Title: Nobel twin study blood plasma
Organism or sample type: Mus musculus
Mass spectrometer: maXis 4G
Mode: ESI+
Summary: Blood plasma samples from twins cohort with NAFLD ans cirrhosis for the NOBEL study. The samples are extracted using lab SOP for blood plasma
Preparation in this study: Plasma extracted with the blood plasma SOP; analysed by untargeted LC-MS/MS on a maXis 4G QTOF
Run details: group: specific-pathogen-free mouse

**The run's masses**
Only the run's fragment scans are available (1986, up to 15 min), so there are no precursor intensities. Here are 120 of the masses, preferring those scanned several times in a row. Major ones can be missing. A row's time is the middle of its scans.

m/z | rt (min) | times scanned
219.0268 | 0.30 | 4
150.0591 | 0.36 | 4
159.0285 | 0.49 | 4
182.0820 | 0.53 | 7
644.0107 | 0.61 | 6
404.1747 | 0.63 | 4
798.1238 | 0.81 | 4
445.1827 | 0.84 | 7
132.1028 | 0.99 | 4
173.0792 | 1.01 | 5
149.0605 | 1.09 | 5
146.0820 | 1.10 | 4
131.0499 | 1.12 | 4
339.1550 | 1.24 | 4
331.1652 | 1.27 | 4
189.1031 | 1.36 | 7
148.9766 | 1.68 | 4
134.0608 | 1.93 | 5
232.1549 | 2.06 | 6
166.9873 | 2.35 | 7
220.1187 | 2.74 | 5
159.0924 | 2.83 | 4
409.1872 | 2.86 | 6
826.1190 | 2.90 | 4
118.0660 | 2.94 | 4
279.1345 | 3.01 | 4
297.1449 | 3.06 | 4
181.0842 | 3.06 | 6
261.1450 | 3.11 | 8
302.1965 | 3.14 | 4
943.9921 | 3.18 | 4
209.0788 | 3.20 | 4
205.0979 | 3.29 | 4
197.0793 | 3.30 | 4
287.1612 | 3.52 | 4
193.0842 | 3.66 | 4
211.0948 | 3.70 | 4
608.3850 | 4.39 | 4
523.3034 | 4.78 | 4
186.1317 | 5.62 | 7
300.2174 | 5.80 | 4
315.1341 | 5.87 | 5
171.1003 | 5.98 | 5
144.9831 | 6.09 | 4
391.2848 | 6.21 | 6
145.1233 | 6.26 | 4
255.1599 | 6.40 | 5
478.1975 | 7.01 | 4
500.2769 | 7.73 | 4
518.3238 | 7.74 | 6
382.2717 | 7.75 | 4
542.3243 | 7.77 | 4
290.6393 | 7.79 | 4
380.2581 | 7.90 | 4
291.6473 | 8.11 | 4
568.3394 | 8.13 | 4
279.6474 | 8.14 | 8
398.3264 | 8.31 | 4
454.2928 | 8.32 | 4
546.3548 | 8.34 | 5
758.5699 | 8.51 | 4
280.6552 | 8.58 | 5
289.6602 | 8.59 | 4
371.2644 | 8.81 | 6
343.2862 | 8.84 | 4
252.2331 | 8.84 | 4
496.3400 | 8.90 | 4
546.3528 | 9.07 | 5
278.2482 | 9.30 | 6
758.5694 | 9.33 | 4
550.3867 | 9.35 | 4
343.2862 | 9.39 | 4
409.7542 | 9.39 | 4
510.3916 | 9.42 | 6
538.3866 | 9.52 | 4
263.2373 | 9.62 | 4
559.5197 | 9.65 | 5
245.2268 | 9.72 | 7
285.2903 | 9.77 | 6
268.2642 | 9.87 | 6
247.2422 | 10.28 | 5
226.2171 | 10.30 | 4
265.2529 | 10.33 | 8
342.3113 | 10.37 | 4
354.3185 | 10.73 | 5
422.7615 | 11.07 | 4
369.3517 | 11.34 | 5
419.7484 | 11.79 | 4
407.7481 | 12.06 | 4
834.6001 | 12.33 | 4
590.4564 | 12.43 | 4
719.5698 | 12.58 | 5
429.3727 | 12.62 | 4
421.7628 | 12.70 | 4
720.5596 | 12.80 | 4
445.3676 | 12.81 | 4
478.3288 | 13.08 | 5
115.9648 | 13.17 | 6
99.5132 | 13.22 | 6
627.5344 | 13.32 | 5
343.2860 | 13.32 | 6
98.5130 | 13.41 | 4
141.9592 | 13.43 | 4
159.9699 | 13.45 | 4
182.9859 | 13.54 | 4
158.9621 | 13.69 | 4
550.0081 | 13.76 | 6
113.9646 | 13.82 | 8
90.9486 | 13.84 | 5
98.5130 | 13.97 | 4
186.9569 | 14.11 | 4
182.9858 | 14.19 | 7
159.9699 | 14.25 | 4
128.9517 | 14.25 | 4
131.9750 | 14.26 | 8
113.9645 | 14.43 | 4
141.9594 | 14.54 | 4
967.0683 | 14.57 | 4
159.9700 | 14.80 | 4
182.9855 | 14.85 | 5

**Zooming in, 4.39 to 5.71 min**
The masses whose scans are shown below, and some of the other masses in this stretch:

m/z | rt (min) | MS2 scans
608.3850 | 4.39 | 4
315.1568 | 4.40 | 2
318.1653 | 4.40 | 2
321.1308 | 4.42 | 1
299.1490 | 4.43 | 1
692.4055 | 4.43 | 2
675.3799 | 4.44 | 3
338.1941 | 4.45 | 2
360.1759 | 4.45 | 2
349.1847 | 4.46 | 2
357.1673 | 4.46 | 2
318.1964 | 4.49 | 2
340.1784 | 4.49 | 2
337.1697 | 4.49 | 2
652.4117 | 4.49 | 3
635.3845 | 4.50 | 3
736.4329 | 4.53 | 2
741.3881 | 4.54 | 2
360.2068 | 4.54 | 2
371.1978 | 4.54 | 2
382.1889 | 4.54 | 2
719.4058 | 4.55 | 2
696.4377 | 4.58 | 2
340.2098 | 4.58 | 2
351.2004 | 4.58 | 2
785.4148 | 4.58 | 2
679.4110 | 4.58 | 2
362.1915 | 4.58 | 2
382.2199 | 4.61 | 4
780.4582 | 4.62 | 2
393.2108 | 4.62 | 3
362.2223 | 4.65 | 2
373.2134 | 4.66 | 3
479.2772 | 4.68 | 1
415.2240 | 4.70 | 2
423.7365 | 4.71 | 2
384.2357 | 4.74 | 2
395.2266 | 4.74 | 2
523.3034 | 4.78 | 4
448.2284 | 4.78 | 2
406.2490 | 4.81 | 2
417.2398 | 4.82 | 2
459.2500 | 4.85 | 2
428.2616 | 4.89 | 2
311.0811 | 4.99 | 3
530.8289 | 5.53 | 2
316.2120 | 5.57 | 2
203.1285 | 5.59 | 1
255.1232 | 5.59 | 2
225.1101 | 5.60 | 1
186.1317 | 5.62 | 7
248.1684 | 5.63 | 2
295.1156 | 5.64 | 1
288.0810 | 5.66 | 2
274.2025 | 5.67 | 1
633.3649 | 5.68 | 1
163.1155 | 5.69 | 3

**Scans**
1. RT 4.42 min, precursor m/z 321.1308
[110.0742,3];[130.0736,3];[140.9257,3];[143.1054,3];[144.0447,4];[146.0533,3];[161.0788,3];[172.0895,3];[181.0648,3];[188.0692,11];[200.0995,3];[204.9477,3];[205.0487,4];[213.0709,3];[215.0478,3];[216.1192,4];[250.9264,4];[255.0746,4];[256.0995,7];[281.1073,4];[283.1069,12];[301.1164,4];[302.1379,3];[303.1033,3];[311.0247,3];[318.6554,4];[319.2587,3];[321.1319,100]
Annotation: The ion is C15H22NaO6+. This ion alone may not settle the call.

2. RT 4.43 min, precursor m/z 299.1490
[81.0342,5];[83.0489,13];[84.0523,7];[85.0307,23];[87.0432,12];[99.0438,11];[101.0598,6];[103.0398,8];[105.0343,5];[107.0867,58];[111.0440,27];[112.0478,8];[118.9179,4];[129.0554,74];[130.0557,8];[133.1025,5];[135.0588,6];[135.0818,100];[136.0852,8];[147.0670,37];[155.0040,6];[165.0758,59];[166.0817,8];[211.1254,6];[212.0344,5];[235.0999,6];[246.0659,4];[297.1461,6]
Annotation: Ion C15H23O6+, likely [M+H]+ of C15H22O6; structure open.
Structure candidates for C15H22O6 [M+H]+, most likely first: Cc1ccc(C2OCC(O)C(C(O)C(O)CO)O2)cc1C, p=17%; Cc1ccc(C2OC(CO)C(O)C(C(O)CO)O2)cc1C, p=8%; Cc1ccc(C2OCC(O)C(C(O)C(O)CO)O2)c(C)c1, p=6%; other, p=69%
Assigned peaks: m/z 165.0758 C6H13O5+ (loss of C9H10O); m/z 135.0818 C9H11O+ (loss of C6H12O5); m/z 133.1025 C10H13+ (loss of C5H10O6); m/z 129.0554 C6H9O3+ (loss of C9H14O3); m/z 111.0440 C6H7O2+ (loss of C9H16O4); m/z 107.0867 C8H11+ (loss of C7H12O6); m/z 105.0343 C7H5O+ (loss of C8H18O5); m/z 103.0398 C4H7O3+ (loss of C11H16O3); m/z 101.0598 C5H9O2+ (loss of C10H14O4); m/z 99.0438 C5H7O2+; m/z 83.0489 C5H7O+; m/z 81.0342 C5H5O+

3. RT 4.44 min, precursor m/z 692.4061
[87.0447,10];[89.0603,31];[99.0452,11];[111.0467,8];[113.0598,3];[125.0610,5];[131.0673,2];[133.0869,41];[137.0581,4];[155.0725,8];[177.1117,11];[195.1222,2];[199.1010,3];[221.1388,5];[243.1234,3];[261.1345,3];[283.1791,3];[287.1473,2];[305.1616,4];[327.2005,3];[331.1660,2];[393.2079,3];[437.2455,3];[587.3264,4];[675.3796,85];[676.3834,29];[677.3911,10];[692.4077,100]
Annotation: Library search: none. No confident formula. Small ions: 133.0869 C6H13O3+, 125.0610 C7H9O2+, 99.0452 C5H7O2+, 89.0603 C4H9O2+, 87.0447 C4H7O2+. Possible markers: 133.0869 (polyethylene glycol unit), 89.0603 (polyethylene glycol unit).

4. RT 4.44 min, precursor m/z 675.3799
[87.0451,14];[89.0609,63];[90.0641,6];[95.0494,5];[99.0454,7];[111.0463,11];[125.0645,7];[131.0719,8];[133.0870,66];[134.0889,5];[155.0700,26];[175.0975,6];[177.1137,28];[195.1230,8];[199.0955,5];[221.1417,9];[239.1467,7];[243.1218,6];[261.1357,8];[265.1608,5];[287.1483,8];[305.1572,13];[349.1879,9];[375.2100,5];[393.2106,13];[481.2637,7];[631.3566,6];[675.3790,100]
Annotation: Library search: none. No confident formula. Small ions: 133.0870 C6H13O3+, 99.0454 C5H7O2+, 89.0609 C4H9O2+, 87.0451 C4H7O2+. Possible markers: 133.0870 (polyethylene glycol unit), 89.0609 (polyethylene glycol unit).

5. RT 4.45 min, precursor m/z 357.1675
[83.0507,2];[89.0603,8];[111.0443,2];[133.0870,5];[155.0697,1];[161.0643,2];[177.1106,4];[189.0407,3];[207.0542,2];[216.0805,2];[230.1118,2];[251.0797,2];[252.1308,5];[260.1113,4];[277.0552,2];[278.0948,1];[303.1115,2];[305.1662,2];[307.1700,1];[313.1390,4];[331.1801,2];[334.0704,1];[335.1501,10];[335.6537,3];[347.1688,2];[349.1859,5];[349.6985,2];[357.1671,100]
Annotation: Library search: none. No confident formula. Small ions: 133.0870 C6H13O3+, 89.0603 C4H9O2+. Possible markers: 133.0870 (polyethylene glycol unit), 89.0603 (polyethylene glycol unit).

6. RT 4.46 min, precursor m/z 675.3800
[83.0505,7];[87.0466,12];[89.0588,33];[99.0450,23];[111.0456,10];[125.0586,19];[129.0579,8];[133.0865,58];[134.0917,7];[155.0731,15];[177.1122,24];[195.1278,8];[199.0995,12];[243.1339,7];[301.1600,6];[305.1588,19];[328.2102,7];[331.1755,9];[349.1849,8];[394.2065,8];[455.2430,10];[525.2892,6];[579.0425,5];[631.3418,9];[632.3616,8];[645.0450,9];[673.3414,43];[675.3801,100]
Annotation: Tentative composition C30H59O16+. This scan alone may not settle the call.

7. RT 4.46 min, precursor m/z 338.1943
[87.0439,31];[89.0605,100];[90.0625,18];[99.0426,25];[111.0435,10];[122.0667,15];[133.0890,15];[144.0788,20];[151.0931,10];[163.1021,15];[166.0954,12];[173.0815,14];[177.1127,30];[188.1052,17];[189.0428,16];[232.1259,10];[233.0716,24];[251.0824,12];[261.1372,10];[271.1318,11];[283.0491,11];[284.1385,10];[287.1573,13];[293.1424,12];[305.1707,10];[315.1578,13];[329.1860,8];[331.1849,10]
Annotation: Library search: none. No confident formula. Small ions: 89.0605 C4H9O2+, 87.0439 C4H7O2+. Possible markers: 89.0605 (polyethylene glycol unit).

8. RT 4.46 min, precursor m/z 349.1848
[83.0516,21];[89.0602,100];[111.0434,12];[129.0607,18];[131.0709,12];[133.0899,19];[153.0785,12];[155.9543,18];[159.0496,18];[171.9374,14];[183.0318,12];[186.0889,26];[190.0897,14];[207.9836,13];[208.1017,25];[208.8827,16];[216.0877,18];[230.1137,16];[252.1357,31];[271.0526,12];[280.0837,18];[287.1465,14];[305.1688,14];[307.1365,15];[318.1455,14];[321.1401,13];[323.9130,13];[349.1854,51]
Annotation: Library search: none. No confident formula. Losses from the precursor: CH5N to 318.1455. Small ions: 89.0602 C4H9O2+. Possible markers: 89.0602 (polyethylene glycol unit).

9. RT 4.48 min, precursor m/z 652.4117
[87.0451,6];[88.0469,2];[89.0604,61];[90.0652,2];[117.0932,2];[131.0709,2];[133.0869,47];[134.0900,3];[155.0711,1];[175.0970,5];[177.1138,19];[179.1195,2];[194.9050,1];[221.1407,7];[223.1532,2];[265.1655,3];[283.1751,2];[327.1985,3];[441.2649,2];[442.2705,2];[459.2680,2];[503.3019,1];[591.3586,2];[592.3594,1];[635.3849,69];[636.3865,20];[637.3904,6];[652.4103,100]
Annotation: Precursor ion composition C28H62NO15+; no structure assigned.
Assigned peaks: m/z 652.4103 precursor; m/z 635.3849 C28H59O15+ (loss of NH3); m/z 265.1655 C12H25O6+; m/z 177.1138 C8H17O4+; m/z 175.0970 C8H15O4+; m/z 133.0869 C6H13O3+; m/z 89.0604 C4H9O2+; m/z 87.0451 C4H7O2+

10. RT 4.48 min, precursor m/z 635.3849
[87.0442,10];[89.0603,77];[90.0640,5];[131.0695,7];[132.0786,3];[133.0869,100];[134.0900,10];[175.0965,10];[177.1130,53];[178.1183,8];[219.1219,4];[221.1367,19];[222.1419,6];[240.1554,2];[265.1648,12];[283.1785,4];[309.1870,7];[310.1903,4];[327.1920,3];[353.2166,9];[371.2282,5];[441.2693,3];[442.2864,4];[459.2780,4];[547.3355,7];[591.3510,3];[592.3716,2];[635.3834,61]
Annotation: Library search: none. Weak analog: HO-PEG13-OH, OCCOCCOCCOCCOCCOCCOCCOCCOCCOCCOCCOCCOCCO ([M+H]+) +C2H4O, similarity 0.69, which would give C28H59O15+. No confident formula. Small ions: 133.0869 C6H13O3+, 89.0603 C4H9O2+, 87.0442 C4H7O2+. Possible markers: 133.0869 (polyethylene glycol unit), 89.0603 (polyethylene glycol unit).

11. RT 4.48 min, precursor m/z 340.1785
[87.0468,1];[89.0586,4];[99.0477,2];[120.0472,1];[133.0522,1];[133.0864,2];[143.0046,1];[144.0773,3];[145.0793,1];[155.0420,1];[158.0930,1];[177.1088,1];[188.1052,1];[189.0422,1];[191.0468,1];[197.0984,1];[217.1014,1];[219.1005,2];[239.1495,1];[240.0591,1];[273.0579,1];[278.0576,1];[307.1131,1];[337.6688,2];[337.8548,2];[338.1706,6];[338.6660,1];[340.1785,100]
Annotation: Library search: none. No confident formula. Small ions: 158.0930 C6H12N3O2+, 144.0773 C5H10N3O2+.

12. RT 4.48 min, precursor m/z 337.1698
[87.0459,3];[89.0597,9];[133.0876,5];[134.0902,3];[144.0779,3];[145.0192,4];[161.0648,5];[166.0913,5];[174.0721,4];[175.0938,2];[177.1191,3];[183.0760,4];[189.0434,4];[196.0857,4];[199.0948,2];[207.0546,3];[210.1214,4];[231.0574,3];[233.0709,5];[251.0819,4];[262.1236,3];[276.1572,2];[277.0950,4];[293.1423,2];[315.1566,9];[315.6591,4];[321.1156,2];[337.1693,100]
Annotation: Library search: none. No confident formula. Losses from the precursor: C8H13NO5 to 134.0902. Small ions: 89.0597 C4H9O2+. Possible markers: 89.0597 (polyethylene glycol unit).

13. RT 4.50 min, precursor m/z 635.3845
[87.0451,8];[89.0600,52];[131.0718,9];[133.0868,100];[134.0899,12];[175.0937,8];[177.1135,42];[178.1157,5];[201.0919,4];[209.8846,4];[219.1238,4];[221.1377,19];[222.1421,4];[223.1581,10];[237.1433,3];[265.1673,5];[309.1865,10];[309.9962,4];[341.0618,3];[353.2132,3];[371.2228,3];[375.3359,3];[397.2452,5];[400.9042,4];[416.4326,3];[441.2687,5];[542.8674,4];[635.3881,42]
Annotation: [M+H]+ of C28H58O15; best candidate, uncertain: HO-PEG14-OH, OCCOCCOCCOCCOCCOCCOCCOCCOCCOCCOCCOCCOCCOCCO.
Structure candidates for C28H58O15 [M+H]+, most likely first: HO-PEG14-OH, OCCOCCOCCOCCOCCOCCOCCOCCOCCOCCOCCOCCOCCOCCO, p=65%; other, p=35%
Assigned peaks: m/z 635.3881 precursor; m/z 397.2452 C18H37O9+; m/z 309.1865 C21H25O2+; m/z 265.1673 C12H25O6+; m/z 219.1238 C10H19O5+; m/z 177.1135 C8H17O4+; m/z 133.0868 C6H13O3+; m/z 131.0718 C6H11O3+; m/z 89.0600 C4H9O2+; m/z 87.0451 C4H7O2+

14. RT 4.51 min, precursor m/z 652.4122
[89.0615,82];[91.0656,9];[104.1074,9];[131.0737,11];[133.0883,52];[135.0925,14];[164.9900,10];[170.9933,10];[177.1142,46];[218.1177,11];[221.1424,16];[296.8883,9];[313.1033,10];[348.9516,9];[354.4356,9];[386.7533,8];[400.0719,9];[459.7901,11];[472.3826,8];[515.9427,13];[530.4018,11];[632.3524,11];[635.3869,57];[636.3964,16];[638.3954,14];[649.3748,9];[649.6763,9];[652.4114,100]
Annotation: Appears at about the same time as scan 13, and the two masses fit one molecule, C28H58O15, as [M+H]+ there and [M+NH4]+ here. The ion is then C28H62NO15+.

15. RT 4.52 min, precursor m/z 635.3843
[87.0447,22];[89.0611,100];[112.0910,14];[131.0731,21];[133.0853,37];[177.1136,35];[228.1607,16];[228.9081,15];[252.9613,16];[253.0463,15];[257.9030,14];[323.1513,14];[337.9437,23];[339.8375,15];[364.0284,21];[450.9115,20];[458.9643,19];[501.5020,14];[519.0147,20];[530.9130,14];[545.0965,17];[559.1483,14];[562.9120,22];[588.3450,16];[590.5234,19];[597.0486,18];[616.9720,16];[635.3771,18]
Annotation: [M+H]+ of C28H58O15, probably HO-PEG14-OH, OCCOCCOCCOCCOCCOCCOCCOCCOCCOCCOCCOCCOCCOCCO. Much of the strong signal is not assigned to this ion.

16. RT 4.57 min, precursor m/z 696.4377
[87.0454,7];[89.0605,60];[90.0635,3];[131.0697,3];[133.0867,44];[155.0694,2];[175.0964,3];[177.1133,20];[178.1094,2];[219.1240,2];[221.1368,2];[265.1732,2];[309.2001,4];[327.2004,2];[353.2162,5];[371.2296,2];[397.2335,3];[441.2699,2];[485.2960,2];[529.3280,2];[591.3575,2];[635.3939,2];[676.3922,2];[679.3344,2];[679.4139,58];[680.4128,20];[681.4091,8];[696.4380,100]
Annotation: The ion is C30H66NO16+.
Assigned peaks: m/z 696.4380 precursor; m/z 680.4128 C29H62NO16+ (loss of CH4); m/z 679.4139 C30H63O16+ (loss of NH3); m/z 177.1133 C8H17O4+; m/z 133.0867 C6H13O3+; m/z 89.0605 C4H9O2+; m/z 87.0454 C4H7O2+

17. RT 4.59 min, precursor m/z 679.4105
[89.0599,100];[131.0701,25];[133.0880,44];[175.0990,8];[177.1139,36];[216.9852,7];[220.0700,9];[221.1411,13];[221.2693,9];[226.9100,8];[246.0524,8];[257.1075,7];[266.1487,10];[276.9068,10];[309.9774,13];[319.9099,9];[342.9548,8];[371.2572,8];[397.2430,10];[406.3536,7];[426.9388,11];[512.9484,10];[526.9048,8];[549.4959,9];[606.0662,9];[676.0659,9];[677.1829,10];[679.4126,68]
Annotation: [M+H]+ of C30H62O16, probably HO-PEG15-OH, OCCOCCOCCOCCOCCOCCOCCOCCOCCOCCOCCOCCOCCOCCOCCO.
Structure candidates for C30H62O16 [M+H]+, most likely first: HO-PEG15-OH, OCCOCCOCCOCCOCCOCCOCCOCCOCCOCCOCCOCCOCCOCCOCCO, p=85%; other, p=15%
Assigned peaks: m/z 679.4126 precursor; m/z 177.1139 C8H17O4+ (*CCOCCOCCOCCO); m/z 131.0701 C6H11O3+; m/z 89.0599 C4H9O2+ (*CCOCCO)

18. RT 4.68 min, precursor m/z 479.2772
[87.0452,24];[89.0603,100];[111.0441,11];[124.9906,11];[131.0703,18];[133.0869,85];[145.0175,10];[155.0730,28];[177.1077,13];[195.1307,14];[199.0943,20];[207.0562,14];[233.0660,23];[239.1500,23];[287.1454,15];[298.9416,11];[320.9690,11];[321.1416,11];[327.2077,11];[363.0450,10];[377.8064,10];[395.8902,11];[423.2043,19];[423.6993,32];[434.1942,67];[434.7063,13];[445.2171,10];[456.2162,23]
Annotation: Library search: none. No confident formula. Small ions: 133.0869 C6H13O3+, 89.0603 C4H9O2+, 87.0452 C4H7O2+. Possible markers: 133.0869 (polyethylene glycol unit), 89.0603 (polyethylene glycol unit).

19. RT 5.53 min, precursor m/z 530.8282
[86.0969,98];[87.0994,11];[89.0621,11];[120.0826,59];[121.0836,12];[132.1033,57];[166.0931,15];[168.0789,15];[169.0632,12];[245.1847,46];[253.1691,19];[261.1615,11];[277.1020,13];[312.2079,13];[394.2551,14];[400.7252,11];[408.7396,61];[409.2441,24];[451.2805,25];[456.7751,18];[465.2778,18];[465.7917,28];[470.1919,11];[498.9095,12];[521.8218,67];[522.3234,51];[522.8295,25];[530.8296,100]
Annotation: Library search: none. No confident formula. Small ions: 132.1033 C6H14NO2+, 86.0969 C5H12N+. Possible markers: 86.0969 (leucine or isoleucine immonium).

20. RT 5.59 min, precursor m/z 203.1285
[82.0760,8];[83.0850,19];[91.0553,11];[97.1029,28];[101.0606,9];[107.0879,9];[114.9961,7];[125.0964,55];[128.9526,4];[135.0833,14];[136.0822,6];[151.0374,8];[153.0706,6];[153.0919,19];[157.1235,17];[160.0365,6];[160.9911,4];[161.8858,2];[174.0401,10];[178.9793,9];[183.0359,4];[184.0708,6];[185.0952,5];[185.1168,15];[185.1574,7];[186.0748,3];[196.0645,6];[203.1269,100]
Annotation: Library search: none. No confident formula. Losses from the precursor: CH2O2 to 157.1235. Small ions: 157.1235 C9H17O2+, 101.0606 C5H9O2+.

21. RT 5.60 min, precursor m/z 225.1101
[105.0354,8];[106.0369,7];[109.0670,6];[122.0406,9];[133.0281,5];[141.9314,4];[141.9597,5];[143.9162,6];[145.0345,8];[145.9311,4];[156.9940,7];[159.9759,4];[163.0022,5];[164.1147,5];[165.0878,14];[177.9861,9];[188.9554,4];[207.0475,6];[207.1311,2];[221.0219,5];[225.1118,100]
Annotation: The ion is C10H18NaO4+. This ion alone may not settle the call.

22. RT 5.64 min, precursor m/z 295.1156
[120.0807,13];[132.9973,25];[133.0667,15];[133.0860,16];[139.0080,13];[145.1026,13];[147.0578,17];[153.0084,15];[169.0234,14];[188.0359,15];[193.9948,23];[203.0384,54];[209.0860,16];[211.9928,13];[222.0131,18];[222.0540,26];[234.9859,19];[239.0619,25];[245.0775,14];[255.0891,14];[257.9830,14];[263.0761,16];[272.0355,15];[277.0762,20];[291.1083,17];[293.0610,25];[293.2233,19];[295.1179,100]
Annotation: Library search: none. No confident formula. Small ions: 145.1026 C11H13+, 120.0807 C8H10N+. Possible markers: 120.0807 (phenylalanine immonium).

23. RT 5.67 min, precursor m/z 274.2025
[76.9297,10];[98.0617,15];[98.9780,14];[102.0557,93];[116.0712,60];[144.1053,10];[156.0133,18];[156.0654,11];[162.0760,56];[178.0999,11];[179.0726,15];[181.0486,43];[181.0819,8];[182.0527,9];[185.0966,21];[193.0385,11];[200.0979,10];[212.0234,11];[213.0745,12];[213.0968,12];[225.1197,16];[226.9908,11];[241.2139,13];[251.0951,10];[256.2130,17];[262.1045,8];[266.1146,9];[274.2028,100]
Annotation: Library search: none. No confident formula. Small ions: 116.0712 C5H10NO2+, 102.0557 C4H8NO2+.

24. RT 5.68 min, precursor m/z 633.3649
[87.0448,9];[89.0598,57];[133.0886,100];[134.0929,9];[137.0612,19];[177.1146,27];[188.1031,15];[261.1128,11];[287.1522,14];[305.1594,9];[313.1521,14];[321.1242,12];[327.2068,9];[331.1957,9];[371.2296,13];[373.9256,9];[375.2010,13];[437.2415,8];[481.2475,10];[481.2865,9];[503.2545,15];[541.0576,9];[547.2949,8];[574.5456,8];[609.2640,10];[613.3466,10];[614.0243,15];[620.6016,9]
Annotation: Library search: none. No confident formula. Small ions: 137.0612 C8H9O2+, 89.0598 C4H9O2+, 87.0448 C4H7O2+. Possible markers: 89.0598 (polyethylene glycol unit).

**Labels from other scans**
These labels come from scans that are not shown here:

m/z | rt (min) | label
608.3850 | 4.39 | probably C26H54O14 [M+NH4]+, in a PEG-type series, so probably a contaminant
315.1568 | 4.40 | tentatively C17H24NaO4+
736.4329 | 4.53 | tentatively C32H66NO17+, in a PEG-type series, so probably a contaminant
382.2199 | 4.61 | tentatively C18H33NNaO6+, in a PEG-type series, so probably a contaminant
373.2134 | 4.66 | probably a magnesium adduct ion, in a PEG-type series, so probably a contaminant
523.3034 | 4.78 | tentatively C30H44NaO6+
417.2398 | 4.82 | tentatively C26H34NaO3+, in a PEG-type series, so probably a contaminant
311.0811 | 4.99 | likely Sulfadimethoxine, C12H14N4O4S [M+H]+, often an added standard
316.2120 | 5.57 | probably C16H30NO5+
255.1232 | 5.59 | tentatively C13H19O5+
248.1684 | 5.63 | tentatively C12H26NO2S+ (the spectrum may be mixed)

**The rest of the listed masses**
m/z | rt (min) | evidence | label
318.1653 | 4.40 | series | probably a PEG-type polymer or detergent, one of a series with steps of C2H4O
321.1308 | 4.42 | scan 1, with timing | probably [M+Na]+ of the molecule that gives 299.1490 (C15H22O6)
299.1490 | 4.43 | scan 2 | probably C15H22O6 [M+H]+
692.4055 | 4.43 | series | probably a PEG-type polymer or detergent, one of a series with steps of C2H4O
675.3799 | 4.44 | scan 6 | tentatively C30H59O16+, in a PEG-type series, so probably a contaminant
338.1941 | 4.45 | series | probably a PEG-type polymer or detergent, one of a series with steps of C2H4O
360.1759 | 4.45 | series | probably a PEG-type polymer or detergent, one of a series with steps of C2H4O
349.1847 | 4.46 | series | probably a PEG-type polymer or detergent, one of a series with steps of C2H4O
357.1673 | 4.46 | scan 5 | not assigned
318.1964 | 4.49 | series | probably a PEG-type polymer or detergent, one of a series with steps of C2H4O
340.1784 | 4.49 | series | probably a PEG-type polymer or detergent, one of a series with steps of C2H4O
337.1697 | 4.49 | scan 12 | not assigned
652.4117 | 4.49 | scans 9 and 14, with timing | probably [M+NH4]+ of the molecule that gives 635.3845 (likely HO-PEG14-OH), usually a lab contaminant
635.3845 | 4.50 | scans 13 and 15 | likely HO-PEG14-OH, C28H58O15 [M+H]+ (the spectrum may be mixed), usually a lab contaminant
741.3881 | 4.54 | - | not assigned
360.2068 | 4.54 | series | probably a PEG-type polymer or detergent, one of a series with steps of C2H4O
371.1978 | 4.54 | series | probably a PEG-type polymer or detergent, one of a series with steps of C2H4O
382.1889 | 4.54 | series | probably a PEG-type polymer or detergent, one of a series with steps of C2H4O
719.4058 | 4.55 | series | probably a PEG-type polymer or detergent, one of a series with steps of C2H4O
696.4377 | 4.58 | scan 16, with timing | probably [M+NH4]+ of the molecule that gives 679.4110 (likely HO-PEG15-OH), usually a lab contaminant
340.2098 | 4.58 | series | probably a PEG-type polymer or detergent, one of a series with steps of C2H4O
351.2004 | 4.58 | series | probably a PEG-type polymer or detergent, one of a series with steps of C2H4O
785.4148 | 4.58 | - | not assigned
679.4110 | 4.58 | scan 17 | likely HO-PEG15-OH, C30H62O16 [M+H]+, usually a lab contaminant
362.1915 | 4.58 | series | probably a PEG-type polymer or detergent, one of a series with steps of C2H4O
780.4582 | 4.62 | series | probably a PEG-type polymer or detergent, one of a series with steps of C2H4O
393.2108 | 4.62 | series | probably a PEG-type polymer or detergent, one of a series with steps of C2H4O
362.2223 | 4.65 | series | probably a PEG-type polymer or detergent, one of a series with steps of C2H4O
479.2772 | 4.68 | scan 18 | not assigned
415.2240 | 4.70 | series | probably a PEG-type polymer or detergent, one of a series with steps of C2H4O
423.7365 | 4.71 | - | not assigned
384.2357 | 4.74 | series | probably a PEG-type polymer or detergent, one of a series with steps of C2H4O
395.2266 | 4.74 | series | probably a PEG-type polymer or detergent, one of a series with steps of C2H4O
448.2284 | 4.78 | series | probably a PEG-type polymer or detergent, one of a series with steps of C2H4O
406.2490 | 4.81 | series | probably a PEG-type polymer or detergent, one of a series with steps of C2H4O
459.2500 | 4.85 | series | probably a PEG-type polymer or detergent, one of a series with steps of C2H4O
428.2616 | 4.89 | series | probably a PEG-type polymer or detergent, one of a series with steps of C2H4O
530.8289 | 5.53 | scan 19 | not assigned
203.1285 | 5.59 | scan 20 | not assigned
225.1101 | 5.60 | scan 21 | probably C10H18NaO4+
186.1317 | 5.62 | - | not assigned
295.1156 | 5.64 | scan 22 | not assigned
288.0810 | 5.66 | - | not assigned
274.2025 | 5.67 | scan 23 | not assigned
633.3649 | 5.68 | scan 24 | not assigned
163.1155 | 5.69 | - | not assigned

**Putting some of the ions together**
- At 4.43 min, 2 masses probably come from one molecule, C15H22O6: 299.1490 [M+H]+ and 321.1308 [M+Na]+.
- At 4.50 min, 2 masses probably come from one molecule, likely HO-PEG14-OH (C28H58O15), usually a lab contaminant: 635.3845 [M+H]+ and 652.4117 [M+NH4]+.
- At 4.58 min, 2 masses probably come from one molecule, likely HO-PEG15-OH (C30H62O16), usually a lab contaminant: 679.4110 [M+H]+ and 696.4377 [M+NH4]+.